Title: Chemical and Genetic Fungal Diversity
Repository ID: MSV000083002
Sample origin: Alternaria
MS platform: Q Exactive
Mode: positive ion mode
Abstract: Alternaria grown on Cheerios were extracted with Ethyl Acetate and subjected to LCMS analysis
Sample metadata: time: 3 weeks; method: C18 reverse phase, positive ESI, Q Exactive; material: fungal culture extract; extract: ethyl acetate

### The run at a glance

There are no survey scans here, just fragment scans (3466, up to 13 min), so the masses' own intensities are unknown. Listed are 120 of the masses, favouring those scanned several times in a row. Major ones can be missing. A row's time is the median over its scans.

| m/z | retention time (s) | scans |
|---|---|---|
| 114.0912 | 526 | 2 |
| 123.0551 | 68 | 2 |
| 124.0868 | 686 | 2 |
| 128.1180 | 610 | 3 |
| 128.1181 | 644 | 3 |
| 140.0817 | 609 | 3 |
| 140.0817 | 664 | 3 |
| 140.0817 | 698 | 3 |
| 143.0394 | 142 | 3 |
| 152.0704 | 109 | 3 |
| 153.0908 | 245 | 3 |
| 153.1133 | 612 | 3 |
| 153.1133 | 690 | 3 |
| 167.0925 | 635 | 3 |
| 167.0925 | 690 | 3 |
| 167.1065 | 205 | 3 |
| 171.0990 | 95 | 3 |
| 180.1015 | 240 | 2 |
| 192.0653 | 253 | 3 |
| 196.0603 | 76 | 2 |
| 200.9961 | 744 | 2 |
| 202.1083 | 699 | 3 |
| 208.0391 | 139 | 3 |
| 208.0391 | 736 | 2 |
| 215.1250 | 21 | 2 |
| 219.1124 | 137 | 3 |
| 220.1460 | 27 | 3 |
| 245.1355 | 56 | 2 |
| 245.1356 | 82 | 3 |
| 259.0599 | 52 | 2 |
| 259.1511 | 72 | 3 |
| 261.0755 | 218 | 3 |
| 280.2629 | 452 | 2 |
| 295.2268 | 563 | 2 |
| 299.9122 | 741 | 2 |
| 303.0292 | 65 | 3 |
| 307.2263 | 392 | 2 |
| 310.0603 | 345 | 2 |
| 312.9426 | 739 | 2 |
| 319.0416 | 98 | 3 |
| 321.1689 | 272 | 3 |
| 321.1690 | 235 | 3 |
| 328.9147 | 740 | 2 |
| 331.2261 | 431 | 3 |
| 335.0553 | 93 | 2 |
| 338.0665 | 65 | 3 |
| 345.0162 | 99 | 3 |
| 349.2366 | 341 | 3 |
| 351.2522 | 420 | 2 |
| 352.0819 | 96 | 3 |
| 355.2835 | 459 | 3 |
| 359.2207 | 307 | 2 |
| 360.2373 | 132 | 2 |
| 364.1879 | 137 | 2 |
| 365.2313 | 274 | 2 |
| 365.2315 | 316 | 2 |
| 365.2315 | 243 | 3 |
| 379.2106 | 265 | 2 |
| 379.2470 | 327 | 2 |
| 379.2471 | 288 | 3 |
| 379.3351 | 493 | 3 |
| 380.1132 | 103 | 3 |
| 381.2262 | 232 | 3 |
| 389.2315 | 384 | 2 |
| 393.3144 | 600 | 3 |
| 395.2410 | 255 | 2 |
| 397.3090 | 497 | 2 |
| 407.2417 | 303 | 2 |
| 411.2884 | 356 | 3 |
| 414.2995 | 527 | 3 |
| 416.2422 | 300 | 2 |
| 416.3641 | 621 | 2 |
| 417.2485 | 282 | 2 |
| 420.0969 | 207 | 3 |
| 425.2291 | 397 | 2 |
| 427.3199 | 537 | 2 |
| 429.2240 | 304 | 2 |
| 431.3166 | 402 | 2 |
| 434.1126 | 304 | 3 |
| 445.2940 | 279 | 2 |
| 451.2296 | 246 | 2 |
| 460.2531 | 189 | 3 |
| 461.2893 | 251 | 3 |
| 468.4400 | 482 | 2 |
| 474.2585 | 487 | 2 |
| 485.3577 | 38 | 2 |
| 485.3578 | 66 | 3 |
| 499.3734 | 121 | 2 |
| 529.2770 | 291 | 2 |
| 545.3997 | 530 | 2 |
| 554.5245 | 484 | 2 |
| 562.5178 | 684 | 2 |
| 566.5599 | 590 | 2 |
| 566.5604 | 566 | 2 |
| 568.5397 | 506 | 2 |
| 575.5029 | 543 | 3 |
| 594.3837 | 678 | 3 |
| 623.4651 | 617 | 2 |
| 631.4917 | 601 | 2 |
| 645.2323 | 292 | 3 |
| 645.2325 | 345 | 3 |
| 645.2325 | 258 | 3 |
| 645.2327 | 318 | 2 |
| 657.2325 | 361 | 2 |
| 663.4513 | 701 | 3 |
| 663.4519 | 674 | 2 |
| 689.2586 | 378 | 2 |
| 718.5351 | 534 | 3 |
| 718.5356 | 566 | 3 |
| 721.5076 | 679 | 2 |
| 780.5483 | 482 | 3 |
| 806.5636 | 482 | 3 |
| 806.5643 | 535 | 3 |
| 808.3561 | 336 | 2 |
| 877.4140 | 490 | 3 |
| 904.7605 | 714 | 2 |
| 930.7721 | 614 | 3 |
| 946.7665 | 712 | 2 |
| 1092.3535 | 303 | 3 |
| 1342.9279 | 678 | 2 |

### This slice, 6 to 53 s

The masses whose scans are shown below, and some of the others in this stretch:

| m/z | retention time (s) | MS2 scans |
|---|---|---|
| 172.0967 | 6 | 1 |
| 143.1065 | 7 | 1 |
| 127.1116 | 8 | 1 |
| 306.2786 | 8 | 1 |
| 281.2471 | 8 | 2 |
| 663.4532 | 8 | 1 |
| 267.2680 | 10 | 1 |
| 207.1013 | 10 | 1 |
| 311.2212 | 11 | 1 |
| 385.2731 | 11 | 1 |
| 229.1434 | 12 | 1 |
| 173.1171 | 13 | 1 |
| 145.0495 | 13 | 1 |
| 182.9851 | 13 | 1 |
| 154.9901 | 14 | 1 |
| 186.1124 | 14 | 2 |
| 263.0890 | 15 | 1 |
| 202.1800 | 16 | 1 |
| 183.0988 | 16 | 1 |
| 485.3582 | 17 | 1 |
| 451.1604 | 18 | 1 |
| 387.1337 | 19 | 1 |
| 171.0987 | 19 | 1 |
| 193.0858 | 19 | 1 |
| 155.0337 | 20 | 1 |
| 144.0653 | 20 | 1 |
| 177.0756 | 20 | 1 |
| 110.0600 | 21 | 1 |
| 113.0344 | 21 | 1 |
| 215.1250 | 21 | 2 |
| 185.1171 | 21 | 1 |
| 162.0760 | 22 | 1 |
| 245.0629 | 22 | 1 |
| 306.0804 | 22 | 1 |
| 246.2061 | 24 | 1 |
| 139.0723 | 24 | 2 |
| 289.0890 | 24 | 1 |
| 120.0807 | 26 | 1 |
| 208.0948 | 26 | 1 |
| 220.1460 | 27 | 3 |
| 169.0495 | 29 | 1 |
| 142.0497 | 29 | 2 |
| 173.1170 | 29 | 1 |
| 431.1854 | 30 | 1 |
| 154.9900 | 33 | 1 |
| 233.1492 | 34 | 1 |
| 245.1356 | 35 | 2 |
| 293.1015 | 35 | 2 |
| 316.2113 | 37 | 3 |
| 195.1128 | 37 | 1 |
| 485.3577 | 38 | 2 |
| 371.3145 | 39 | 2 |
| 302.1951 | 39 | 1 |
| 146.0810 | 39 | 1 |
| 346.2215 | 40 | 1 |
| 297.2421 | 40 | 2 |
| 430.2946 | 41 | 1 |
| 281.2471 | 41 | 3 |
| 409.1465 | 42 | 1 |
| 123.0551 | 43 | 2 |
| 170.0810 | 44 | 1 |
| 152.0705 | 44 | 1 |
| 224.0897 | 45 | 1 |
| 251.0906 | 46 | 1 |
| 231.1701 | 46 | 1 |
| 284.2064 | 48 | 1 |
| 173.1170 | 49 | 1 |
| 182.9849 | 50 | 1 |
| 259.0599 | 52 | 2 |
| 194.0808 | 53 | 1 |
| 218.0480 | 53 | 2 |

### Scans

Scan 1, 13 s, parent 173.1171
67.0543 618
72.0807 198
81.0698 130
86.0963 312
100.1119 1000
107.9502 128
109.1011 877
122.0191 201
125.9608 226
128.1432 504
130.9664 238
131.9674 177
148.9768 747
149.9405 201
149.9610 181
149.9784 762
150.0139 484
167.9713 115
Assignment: Precursor loses CH2O2 + H2O to 109.1011. Small ions: 109.1011 C8H13+, 100.1119 C6H14N+, 81.0698 C6H9+, 67.0543 C5H7+.

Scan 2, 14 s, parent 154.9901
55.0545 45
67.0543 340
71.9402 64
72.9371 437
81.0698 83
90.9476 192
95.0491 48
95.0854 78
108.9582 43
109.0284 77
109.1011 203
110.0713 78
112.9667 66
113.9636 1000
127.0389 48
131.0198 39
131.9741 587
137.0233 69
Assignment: Probably not a sample metabolite as such: iron adduct ion, FeC4H7N2O+. Estimated probability 0.95.

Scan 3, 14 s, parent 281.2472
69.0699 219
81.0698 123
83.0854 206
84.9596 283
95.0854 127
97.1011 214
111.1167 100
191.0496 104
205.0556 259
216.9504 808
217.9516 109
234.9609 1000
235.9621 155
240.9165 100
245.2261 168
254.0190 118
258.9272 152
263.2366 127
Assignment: Composition C18H33O2+; not identified further. Some main peaks are unassigned, so the spectrum may be mixed.

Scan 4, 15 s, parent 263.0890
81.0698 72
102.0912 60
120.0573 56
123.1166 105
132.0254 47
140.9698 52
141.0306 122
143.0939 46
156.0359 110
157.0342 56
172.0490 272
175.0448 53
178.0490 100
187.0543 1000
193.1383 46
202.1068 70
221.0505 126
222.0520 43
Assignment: Small ions: 123.1166 C9H15+, 102.0912 C5H12NO+, 81.0698 C6H9+.

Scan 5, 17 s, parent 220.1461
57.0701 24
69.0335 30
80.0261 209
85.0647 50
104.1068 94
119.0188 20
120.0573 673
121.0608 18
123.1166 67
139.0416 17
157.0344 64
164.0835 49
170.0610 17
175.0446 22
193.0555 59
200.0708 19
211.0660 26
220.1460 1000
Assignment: Ion C11H23ClNO+, likely [M+H]+ of C11H22ClNO; structure open. Estimated probability 0.73.
Candidates for C11H22ClNO [M+H]+, with the chance of each:
- CC1(C)CC(O)CC(C)(C)N1CCCl (in silico) 16%
- none of these 84%
Peak formulas, by exact mass:
- 69.0335 = C4H5O+
- 80.0261 = C2H7ClN+
- 85.0647 = C5H9O+
- 104.1068 = C5H14NO+
- 120.0573 = C5H11ClN+
- 123.1166 = C9H15+
- 164.0835 = C7H15ClNO+
- 220.1460 = C11H23ClNO+ precursor

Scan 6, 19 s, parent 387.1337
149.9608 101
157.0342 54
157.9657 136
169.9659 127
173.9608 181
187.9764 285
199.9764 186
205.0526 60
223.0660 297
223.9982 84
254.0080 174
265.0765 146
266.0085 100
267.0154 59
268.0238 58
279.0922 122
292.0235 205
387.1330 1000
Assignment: Not annotated.

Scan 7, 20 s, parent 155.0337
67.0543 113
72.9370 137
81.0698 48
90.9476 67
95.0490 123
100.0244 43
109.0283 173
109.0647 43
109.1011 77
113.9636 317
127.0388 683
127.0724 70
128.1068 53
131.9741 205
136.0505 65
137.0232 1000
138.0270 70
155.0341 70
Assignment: Ion C7H7O4+, likely [M+H]+ of C7H6O4; structure open. Estimated probability 0.87.
Peak formulas, by exact mass:
- 67.0543 = C5H7+
- 109.0283 = C6H5O2+
- 127.0388 = C6H7O3+
- 137.0232 = C7H5O3+
- 155.0341 = C7H7O4+ precursor

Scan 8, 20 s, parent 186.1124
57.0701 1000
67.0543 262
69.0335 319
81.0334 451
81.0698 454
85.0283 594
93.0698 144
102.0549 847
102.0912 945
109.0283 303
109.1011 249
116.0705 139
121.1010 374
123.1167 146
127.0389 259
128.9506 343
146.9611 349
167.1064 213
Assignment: Ion C9H16NO3+, likely [M+H]+ of C9H15NO3; structure open. Estimated probability 0.79.
Candidates for C9H15NO3 [M+H]+, with the chance of each:
- CC(=O)CC(=O)NC(=O)CC(C)C (in silico) 7%
- 2-methyl-N-(3-oxobutanoyl)butanamide, CCC(C)C(=O)NC(=O)CC(C)=O 6%
- N-(3-oxobutanoyl)pentanamide, CCCCC(=O)NC(=O)CC(C)=O 4%
- none of these 83%
Peak formulas, by exact mass:
- 57.0701 = C4H9+
- 67.0543 = C5H7+
- 69.0335 = C4H5O+
- 81.0334 = C5H5O+
- 81.0698 = C6H9+
- 85.0283 = C4H5O2+
- 93.0698 = C7H9+
- 102.0549 = C4H8NO2+
- 102.0912 = C5H12NO+
- 109.0283 = C6H5O2+
- 109.1011 = C8H13+
- 116.0705 = C5H10NO2+
- 127.0389 = C6H7O3+

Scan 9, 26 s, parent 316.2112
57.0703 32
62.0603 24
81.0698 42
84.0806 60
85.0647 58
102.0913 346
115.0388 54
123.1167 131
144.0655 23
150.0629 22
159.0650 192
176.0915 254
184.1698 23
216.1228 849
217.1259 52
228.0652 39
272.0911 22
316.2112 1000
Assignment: [M+H]+ of C16H29NO5; best candidate, uncertain: COC(=O)CCC(=O)OCCN1C(C)(C)CC(O)CC1(C)C. Estimated probability 0.64.
Candidates for C16H29NO5 [M+H]+, with the chance of each:
- COC(=O)CCC(=O)OCCN1C(C)(C)CC(O)CC1(C)C 64%
- C=C(CC(=O)OC)OOCCN1C(C)(C)CC(O)CC1(C)C 6%
- COC(=O)CCC(=O)OCCN1C(C)(C)CCC(O)C1(C)C 3%
- none of these 27%
Peak formulas, by exact mass:
- 81.0698 = C6H9+
- 84.0806 = C5H10N+
- 85.0647 = C5H9O+
- 102.0913 = C5H12NO+
- 115.0388 = C5H7O3+
- 123.1167 = C9H15+
- 159.0650 = C7H11O4+
- 176.0915 = C7H14NO4+
- 216.1228 = C10H18NO4+
- 316.2112 = C16H30NO5+ precursor

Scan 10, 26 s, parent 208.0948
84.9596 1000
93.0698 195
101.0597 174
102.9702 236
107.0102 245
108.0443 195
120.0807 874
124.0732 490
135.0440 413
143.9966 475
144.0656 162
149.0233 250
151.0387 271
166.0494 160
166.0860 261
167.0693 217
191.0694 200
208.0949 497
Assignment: Ion formula probably C9H15NNaO3+. Another ion of the same compound would help confirm this. Estimated probability 0.53.
Peak formulas, by exact mass:
- 93.0698 = C7H9+
- 101.0597 = C5H9O2+
- 107.0102 = C4H4NaO2+
- 108.0443 = C6H6NO+
- 120.0807 = C8H10N+
- 124.0732 = C5H11NNaO+
- 135.0440 = C8H7O2+
- 144.0656 = C6H10NO3+
- 166.0860 = C9H12NO2+
- 167.0693 = C9H11O3+
- 208.0949 = C9H15NNaO3+ precursor

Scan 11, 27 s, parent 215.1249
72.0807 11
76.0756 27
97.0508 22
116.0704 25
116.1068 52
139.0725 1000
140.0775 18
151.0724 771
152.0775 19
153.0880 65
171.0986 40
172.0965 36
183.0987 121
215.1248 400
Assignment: [M+H]+ of C7H14N6O2; best candidate, uncertain: 2-N,4-N-bis(methoxymethyl)-1,3,5-triazine-2,4,6-triamine, COCNc1nc(N)nc(NCOC)n1. Estimated probability 0.67.
Candidates for C7H14N6O2 [M+H]+, with the chance of each:
- 2-N,4-N-bis(methoxymethyl)-1,3,5-triazine-2,4,6-triamine, COCNc1nc(N)nc(NCOC)n1 67%
- 2-N,2-N-bis(methoxymethyl)-1,3,5-triazine-2,4,6-triamine, COCN(COC)c1nc(N)nc(N)n1 10%
- none of these 23%
Peak formulas, by exact mass:
- 183.0987 = C6H11N6O+
- 215.1248 = C7H15N6O2+ precursor

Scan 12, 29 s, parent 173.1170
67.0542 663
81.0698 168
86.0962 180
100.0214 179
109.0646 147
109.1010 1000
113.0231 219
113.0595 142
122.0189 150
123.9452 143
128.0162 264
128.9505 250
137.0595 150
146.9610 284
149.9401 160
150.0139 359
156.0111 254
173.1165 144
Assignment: Precursor loses CH2O2 + H2O to 109.1010. Small ions: 113.0595 C6H9O2+, 109.1010 C8H13+, 81.0698 C6H9+, 67.0542 C5H7+.

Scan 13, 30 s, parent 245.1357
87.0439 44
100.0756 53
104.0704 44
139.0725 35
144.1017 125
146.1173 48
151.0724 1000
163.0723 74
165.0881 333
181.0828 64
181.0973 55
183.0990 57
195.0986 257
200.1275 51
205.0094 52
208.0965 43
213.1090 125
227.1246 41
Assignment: Precursor loses CH4O to 213.1090. Small ions: 100.0756 C5H10NO+.

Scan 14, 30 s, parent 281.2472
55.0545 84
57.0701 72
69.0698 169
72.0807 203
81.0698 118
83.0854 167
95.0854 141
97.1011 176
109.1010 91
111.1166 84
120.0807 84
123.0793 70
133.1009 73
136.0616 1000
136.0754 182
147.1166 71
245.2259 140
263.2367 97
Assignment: Composition C18H33O2+; not identified further. Some main peaks are unassigned, so the spectrum may be mixed.

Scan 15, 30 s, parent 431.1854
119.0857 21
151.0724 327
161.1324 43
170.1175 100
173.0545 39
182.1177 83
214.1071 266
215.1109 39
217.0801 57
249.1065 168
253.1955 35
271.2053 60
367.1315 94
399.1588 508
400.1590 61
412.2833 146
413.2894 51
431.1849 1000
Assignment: Precursor loses CH4O to 399.1588. Small ions: 170.1175 C9H16NO2+, 161.1324 C12H17+.

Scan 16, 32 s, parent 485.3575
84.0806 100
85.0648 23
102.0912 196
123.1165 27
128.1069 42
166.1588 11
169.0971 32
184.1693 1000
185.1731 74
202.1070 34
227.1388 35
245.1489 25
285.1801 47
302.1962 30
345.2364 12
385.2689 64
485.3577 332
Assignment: Ion formula probably C26H49N2O6+. Estimated probability 0.50.
Candidates for C26H48N2O6 [M+H]+, with the chance of each:
- CC1(C)CC(O)CC(C)(C)N1CCOC(=O)CCC(=O)OCCN1C(C)(C)CC(O)CC1(C)C (in silico) 16%
- none of these 84%
Peak formulas, by exact mass:
- 84.0806 = C5H10N+
- 102.0912 = C5H12NO+
- 128.1069 = C7H14NO+
- 184.1693 = C11H22NO+
- 285.1801 = C14H25N2O4+
- 385.2689 = C20H37N2O5+
- 485.3577 = C26H49N2O6+ precursor

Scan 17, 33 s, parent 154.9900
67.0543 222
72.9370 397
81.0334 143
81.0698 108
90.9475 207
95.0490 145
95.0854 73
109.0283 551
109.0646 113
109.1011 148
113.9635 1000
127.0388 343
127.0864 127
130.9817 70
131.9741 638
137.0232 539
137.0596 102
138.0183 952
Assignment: Probably not a sample metabolite as such: iron adduct ion, FeC4H7N2O+. Estimated probability 0.92.

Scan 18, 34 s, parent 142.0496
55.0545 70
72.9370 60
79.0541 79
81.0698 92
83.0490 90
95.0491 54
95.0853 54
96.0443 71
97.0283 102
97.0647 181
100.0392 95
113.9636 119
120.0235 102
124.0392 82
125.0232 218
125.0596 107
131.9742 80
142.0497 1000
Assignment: Composition C6H8NO3+; not identified further. A better scan would help confirm this.

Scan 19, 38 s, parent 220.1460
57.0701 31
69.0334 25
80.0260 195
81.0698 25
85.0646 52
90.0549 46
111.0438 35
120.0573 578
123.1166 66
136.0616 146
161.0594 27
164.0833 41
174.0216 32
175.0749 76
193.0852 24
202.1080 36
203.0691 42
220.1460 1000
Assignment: Ion C11H23ClNO+, likely [M+H]+ of C11H22ClNO; structure open. Estimated probability 0.83.
Candidates for C11H22ClNO [M+H]+, with the chance of each:
- CC1(C)CC(O)CC(C)(C)N1CCCl (in silico) 21%
- none of these 79%
Peak formulas, by exact mass:
- 57.0701 = C4H9+
- 69.0334 = C4H5O+
- 80.0260 = C2H7ClN+
- 81.0698 = C6H9+
- 85.0646 = C5H9O+
- 120.0573 = C5H11ClN+
- 123.1166 = C9H15+
- 164.0833 = C7H15ClNO+
- 220.1460 = C11H23ClNO+ precursor

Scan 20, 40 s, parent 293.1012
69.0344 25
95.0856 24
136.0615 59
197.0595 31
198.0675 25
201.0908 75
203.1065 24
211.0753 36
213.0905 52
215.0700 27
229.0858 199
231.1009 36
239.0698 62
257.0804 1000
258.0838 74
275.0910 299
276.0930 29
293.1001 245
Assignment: [M+H]+ of C15H16O6. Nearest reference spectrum Altenuene, COc1cc(O)c2c(c1)C1=CC(O)C(O)CC1(C)OC2=O; the fit is partial, so an isomer is as likely.
Peak formulas, by exact mass:
- 197.0595 = C13H9O2+
- 201.0908 = C13H13O2+
- 203.1065 = C13H15O2+
- 211.0753 = C14H11O2+
- 213.0905 = C14H13O2+
- 215.0700 = C13H11O3+
- 229.0858 = C14H13O3+
- 231.1009 = C14H15O3+
- 239.0698 = C15H11O3+
- 257.0804 = C15H13O4+
- 275.0910 = C15H15O5+
- 293.1001 = C15H17O6+ precursor

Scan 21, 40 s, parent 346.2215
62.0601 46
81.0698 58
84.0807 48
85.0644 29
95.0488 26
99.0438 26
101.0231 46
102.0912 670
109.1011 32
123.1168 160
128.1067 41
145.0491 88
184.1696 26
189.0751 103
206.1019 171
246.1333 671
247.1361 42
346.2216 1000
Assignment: Ion C17H32NO6+, likely [M+H]+ of C17H31NO6; structure open. Estimated probability 0.99.
Candidates for C17H31NO6 [M+H]+, with the chance of each:
- CC1(C)CC(O)CC(C)(C)N1CCOC(=O)CCC(=O)OCCO (in silico) 16%
- COC(=O)CC(OCCN1C(C)(C)CC(O)CC1(C)C)C(=O)OC 3%
- none of these 81%
Peak formulas, by exact mass:
- 62.0601 = C2H8NO+
- 81.0698 = C6H9+
- 84.0807 = C5H10N+
- 85.0644 = C5H9O+
- 101.0231 = C4H5O3+
- 102.0912 = C5H12NO+
- 109.1011 = C8H13+
- 123.1168 = C9H15+
- 128.1067 = C7H14NO+
- 145.0491 = C6H9O4+
- 189.0751 = C8H13O5+
- 206.1019 = C8H16NO5+
- 246.1333 = C11H20NO5+
- 346.2216 = C17H32NO6+ precursor

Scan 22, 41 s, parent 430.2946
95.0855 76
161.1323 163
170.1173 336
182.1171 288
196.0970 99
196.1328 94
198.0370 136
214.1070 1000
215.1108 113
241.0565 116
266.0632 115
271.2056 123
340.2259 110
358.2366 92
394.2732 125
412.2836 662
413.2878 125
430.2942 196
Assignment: C26H39NO4, [M+H]+: CCC(C)c1c(O)c(C(=O)C2C3C(C)CC(C)CC3C=CC2C2(C)OC2C)c(O)n1C or an isomer (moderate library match).
Peak formulas, by exact mass:
- 95.0855 = C7H11+
- 161.1323 = C12H17+
- 170.1173 = C9H16NO2+
- 182.1171 = C10H16NO2+
- 196.0970 = C10H14NO3+
- 196.1328 = C11H18NO2+
- 214.1070 = C10H16NO4+
- 340.2259 = C22H30NO2+
- 358.2366 = C22H32NO3+
- 394.2732 = C26H36NO2+
- 412.2836 = C26H38NO3+
- 430.2942 = C26H40NO4+ precursor

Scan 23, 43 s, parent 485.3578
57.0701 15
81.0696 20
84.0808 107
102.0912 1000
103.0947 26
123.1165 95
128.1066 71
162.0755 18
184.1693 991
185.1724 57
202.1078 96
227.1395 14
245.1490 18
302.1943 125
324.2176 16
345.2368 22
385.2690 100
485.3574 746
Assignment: Ion C26H49N2O6+, likely [M+H]+ of C26H48N2O6; structure open. Estimated probability 0.98.
Candidates for C26H48N2O6 [M+H]+, with the chance of each:
- CC1(C)CC(OC(=O)CCC(=O)OC2CC(C)(C)N(CCO)C(C)(C)C2)CC(C)(C)N1CCO 49%
- CCON1C(C)(C)CC(OC(=O)CCC(=O)OC2CC(C)(C)N(OCC)C(C)(C)C2)CC1(C)C 5%
- none of these 46%
Peak formulas, by exact mass:
- 84.0808 = C5H10N+
- 102.0912 = C5H12NO+
- 123.1165 = C9H15+
- 128.1066 = C7H14NO+
- 184.1693 = C11H22NO+
- 202.1078 = C9H16NO4+
- 385.2690 = C20H37N2O5+
- 485.3574 = C26H49N2O6+ precursor

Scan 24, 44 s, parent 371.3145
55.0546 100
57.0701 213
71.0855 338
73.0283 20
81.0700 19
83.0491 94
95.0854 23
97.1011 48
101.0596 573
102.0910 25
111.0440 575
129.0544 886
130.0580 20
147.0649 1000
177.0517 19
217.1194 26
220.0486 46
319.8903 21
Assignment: Putatively Di(2-ethylhexyl) adipate (C22H42O4, [M+H]+): CCCCC(CC)COC(=O)CCCCC(=O)OCC(CC)CCCC.
Peak formulas, by exact mass:
- 55.0546 = C4H7+
- 57.0701 = C4H9+ from *CCCC
- 71.0855 = C5H11+
- 83.0491 = C5H7O+
- 101.0596 = C5H9O2+
- 111.0440 = C6H7O2+
- 129.0544 = C6H9O3+
- 147.0649 = C6H11O4+

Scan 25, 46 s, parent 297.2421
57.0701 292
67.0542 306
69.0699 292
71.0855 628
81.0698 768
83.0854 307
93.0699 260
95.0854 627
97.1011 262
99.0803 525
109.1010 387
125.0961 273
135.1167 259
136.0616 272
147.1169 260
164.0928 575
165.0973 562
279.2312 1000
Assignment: Composition C18H33O3+; not identified further. Estimated probability 1.00.
Peak formulas, by exact mass:
- 57.0701 = C4H9+
- 67.0542 = C5H7+
- 69.0699 = C5H9+
- 71.0855 = C5H11+
- 81.0698 = C6H9+
- 83.0854 = C6H11+
- 93.0699 = C7H9+
- 95.0854 = C7H11+
- 97.1011 = C7H13+
- 99.0803 = C6H11O+
- 109.1010 = C8H13+
- 125.0961 = C8H13O+
- 135.1167 = C10H15+
- 147.1169 = C11H15+
- 279.2312 = C18H31O2+

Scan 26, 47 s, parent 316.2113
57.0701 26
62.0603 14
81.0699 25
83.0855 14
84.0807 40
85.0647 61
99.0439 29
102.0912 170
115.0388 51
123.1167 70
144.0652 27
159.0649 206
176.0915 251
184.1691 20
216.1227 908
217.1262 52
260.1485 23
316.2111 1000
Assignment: [M+H]+ of C16H29NO5; best candidate, uncertain: COC(=O)CCC(=O)OCCN1C(C)(C)CC(O)CC1(C)C. Estimated probability 0.66.
Candidates for C16H29NO5 [M+H]+, with the chance of each:
- COC(=O)CCC(=O)OCCN1C(C)(C)CC(O)CC1(C)C 66%
- C=C(CC(=O)OC)OOCCN1C(C)(C)CC(O)CC1(C)C 6%
- COC(=O)CCC(=O)OCCN1C(C)(C)CCC(O)C1(C)C 3%
- none of these 25%
Peak formulas, by exact mass:
- 84.0807 = C5H10N+
- 85.0647 = C5H9O+
- 102.0912 = C5H12NO+
- 115.0388 = C5H7O3+
- 123.1167 = C9H15+
- 159.0649 = C7H11O4+
- 176.0915 = C7H14NO4+
- 216.1227 = C10H18NO4+
- 316.2111 = C16H30NO5+ precursor

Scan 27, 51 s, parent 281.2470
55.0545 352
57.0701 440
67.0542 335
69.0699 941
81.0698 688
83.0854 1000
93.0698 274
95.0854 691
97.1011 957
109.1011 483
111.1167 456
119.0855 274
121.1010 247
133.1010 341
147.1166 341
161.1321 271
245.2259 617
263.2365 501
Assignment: Composition C18H33O2+; not identified further. Estimated probability 1.00.
Peak formulas, by exact mass:
- 55.0545 = C4H7+
- 57.0701 = C4H9+
- 67.0542 = C5H7+
- 69.0699 = C5H9+
- 81.0698 = C6H9+
- 83.0854 = C6H11+
- 93.0698 = C7H9+
- 95.0854 = C7H11+
- 97.1011 = C7H13+
- 109.1011 = C8H13+
- 111.1167 = C8H15+
- 119.0855 = C9H11+
- 121.1010 = C9H13+
- 133.1010 = C10H13+
- 147.1166 = C11H15+
- 245.2259 = C18H29+
- 263.2365 = C18H31O+

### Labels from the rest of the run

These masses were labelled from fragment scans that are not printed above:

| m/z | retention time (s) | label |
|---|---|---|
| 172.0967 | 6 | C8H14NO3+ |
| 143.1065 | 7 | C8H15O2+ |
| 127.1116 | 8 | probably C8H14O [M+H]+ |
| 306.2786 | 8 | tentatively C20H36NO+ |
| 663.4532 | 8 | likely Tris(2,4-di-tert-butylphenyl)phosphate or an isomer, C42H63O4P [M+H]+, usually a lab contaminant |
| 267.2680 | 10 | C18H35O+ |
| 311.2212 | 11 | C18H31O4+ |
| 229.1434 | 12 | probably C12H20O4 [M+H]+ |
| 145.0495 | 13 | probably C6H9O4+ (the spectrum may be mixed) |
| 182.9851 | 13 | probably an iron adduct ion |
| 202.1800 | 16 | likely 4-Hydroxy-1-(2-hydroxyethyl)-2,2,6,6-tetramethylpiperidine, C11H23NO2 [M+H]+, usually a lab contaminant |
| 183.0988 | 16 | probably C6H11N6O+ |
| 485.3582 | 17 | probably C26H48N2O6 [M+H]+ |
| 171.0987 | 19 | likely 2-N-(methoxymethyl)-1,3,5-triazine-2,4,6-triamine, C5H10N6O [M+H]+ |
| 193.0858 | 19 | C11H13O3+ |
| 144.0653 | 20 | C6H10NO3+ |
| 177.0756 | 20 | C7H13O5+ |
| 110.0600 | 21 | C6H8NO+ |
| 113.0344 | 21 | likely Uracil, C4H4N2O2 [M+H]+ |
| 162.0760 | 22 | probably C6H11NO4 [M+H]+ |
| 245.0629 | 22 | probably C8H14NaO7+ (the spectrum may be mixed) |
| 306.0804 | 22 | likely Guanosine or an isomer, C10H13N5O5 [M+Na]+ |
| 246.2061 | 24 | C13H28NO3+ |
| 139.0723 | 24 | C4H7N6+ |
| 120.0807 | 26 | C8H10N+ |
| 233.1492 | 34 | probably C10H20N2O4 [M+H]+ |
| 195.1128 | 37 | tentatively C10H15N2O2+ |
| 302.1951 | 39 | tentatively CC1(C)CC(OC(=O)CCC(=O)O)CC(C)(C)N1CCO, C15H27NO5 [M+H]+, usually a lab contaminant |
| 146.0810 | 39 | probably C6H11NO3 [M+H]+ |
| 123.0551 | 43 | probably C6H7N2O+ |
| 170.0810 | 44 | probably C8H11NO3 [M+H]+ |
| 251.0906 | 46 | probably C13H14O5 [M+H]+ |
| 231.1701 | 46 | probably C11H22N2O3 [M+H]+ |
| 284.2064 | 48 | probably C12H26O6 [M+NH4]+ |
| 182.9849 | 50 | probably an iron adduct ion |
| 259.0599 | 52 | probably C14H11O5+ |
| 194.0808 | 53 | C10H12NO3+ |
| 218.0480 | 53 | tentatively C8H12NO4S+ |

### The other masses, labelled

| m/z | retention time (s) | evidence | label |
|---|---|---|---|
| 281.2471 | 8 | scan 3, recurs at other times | probably C18H33O2+ (the spectrum may be mixed) (perhaps background, or a peak's tail) |
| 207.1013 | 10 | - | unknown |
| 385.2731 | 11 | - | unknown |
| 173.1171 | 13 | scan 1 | unknown |
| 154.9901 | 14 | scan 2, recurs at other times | probably an iron adduct ion (perhaps background, or a peak's tail) |
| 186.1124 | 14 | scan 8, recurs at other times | probably C9H15NO3 [M+H]+ (perhaps background, or a peak's tail) |
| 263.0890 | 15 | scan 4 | unknown |
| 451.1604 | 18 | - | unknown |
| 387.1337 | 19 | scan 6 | unknown |
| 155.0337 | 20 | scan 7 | probably C7H6O4 [M+H]+ |
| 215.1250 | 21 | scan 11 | tentatively 2-N,4-N-bis(methoxymethyl)-1,3,5-triazine-2,4,6-triamine, C7H14N6O2 [M+H]+, usually a lab contaminant |
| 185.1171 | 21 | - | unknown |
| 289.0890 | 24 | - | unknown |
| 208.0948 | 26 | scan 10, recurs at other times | tentatively C9H15NNaO3+ (perhaps background, or a peak's tail) |
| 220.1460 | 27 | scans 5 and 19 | probably C11H22ClNO [M+H]+ |
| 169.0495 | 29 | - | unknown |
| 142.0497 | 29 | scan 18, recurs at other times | probably C6H8NO3+ (perhaps background, or a peak's tail) |
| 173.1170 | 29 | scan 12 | unknown |
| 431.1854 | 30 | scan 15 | unknown |
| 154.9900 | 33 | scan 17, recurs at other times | probably an iron adduct ion (perhaps background, or a peak's tail) |
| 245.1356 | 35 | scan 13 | unknown |
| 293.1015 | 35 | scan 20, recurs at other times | tentatively Altenuene or an isomer, C15H16O6 [M+H]+ (perhaps background, or a peak's tail) |
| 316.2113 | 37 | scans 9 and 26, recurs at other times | tentatively COC(=O)CCC(=O)OCCN1C(C)(C)CC(O)CC1(C)C, C16H29NO5 [M+H]+, usually a lab contaminant (perhaps background, or a peak's tail) |
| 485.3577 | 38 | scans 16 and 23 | probably C26H48N2O6 [M+H]+ |
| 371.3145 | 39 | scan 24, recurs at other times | putatively Di(2-ethylhexyl) adipate, C22H42O4 [M+H]+, usually a lab contaminant (perhaps background, or a peak's tail) |
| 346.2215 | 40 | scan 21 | probably C17H31NO6 [M+H]+ |
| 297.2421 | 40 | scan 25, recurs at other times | C18H33O3+ (perhaps background, or a peak's tail) |
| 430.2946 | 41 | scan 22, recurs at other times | tentatively CCC(C)c1c(O)c(C(=O)C2C3C(C)CC(C)CC3C=CC2C2(C)OC2C)c(O)n1C or an isomer, C26H39NO4 [M+H]+ (perhaps background, or a peak's tail) |
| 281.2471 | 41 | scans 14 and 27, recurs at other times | probably C18H33O2+ (the spectrum may be mixed) (perhaps background, or a peak's tail) |
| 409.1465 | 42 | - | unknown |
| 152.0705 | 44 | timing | probably [M+H-H2O]+ of the molecule that gives 170.0810 (C8H11NO3) |
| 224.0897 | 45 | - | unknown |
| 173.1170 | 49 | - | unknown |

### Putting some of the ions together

- At 44 s, 2 masses probably come from one molecule, C8H11NO3: 170.0810 [M+H]+ and 152.0705 [M+H-H2O]+.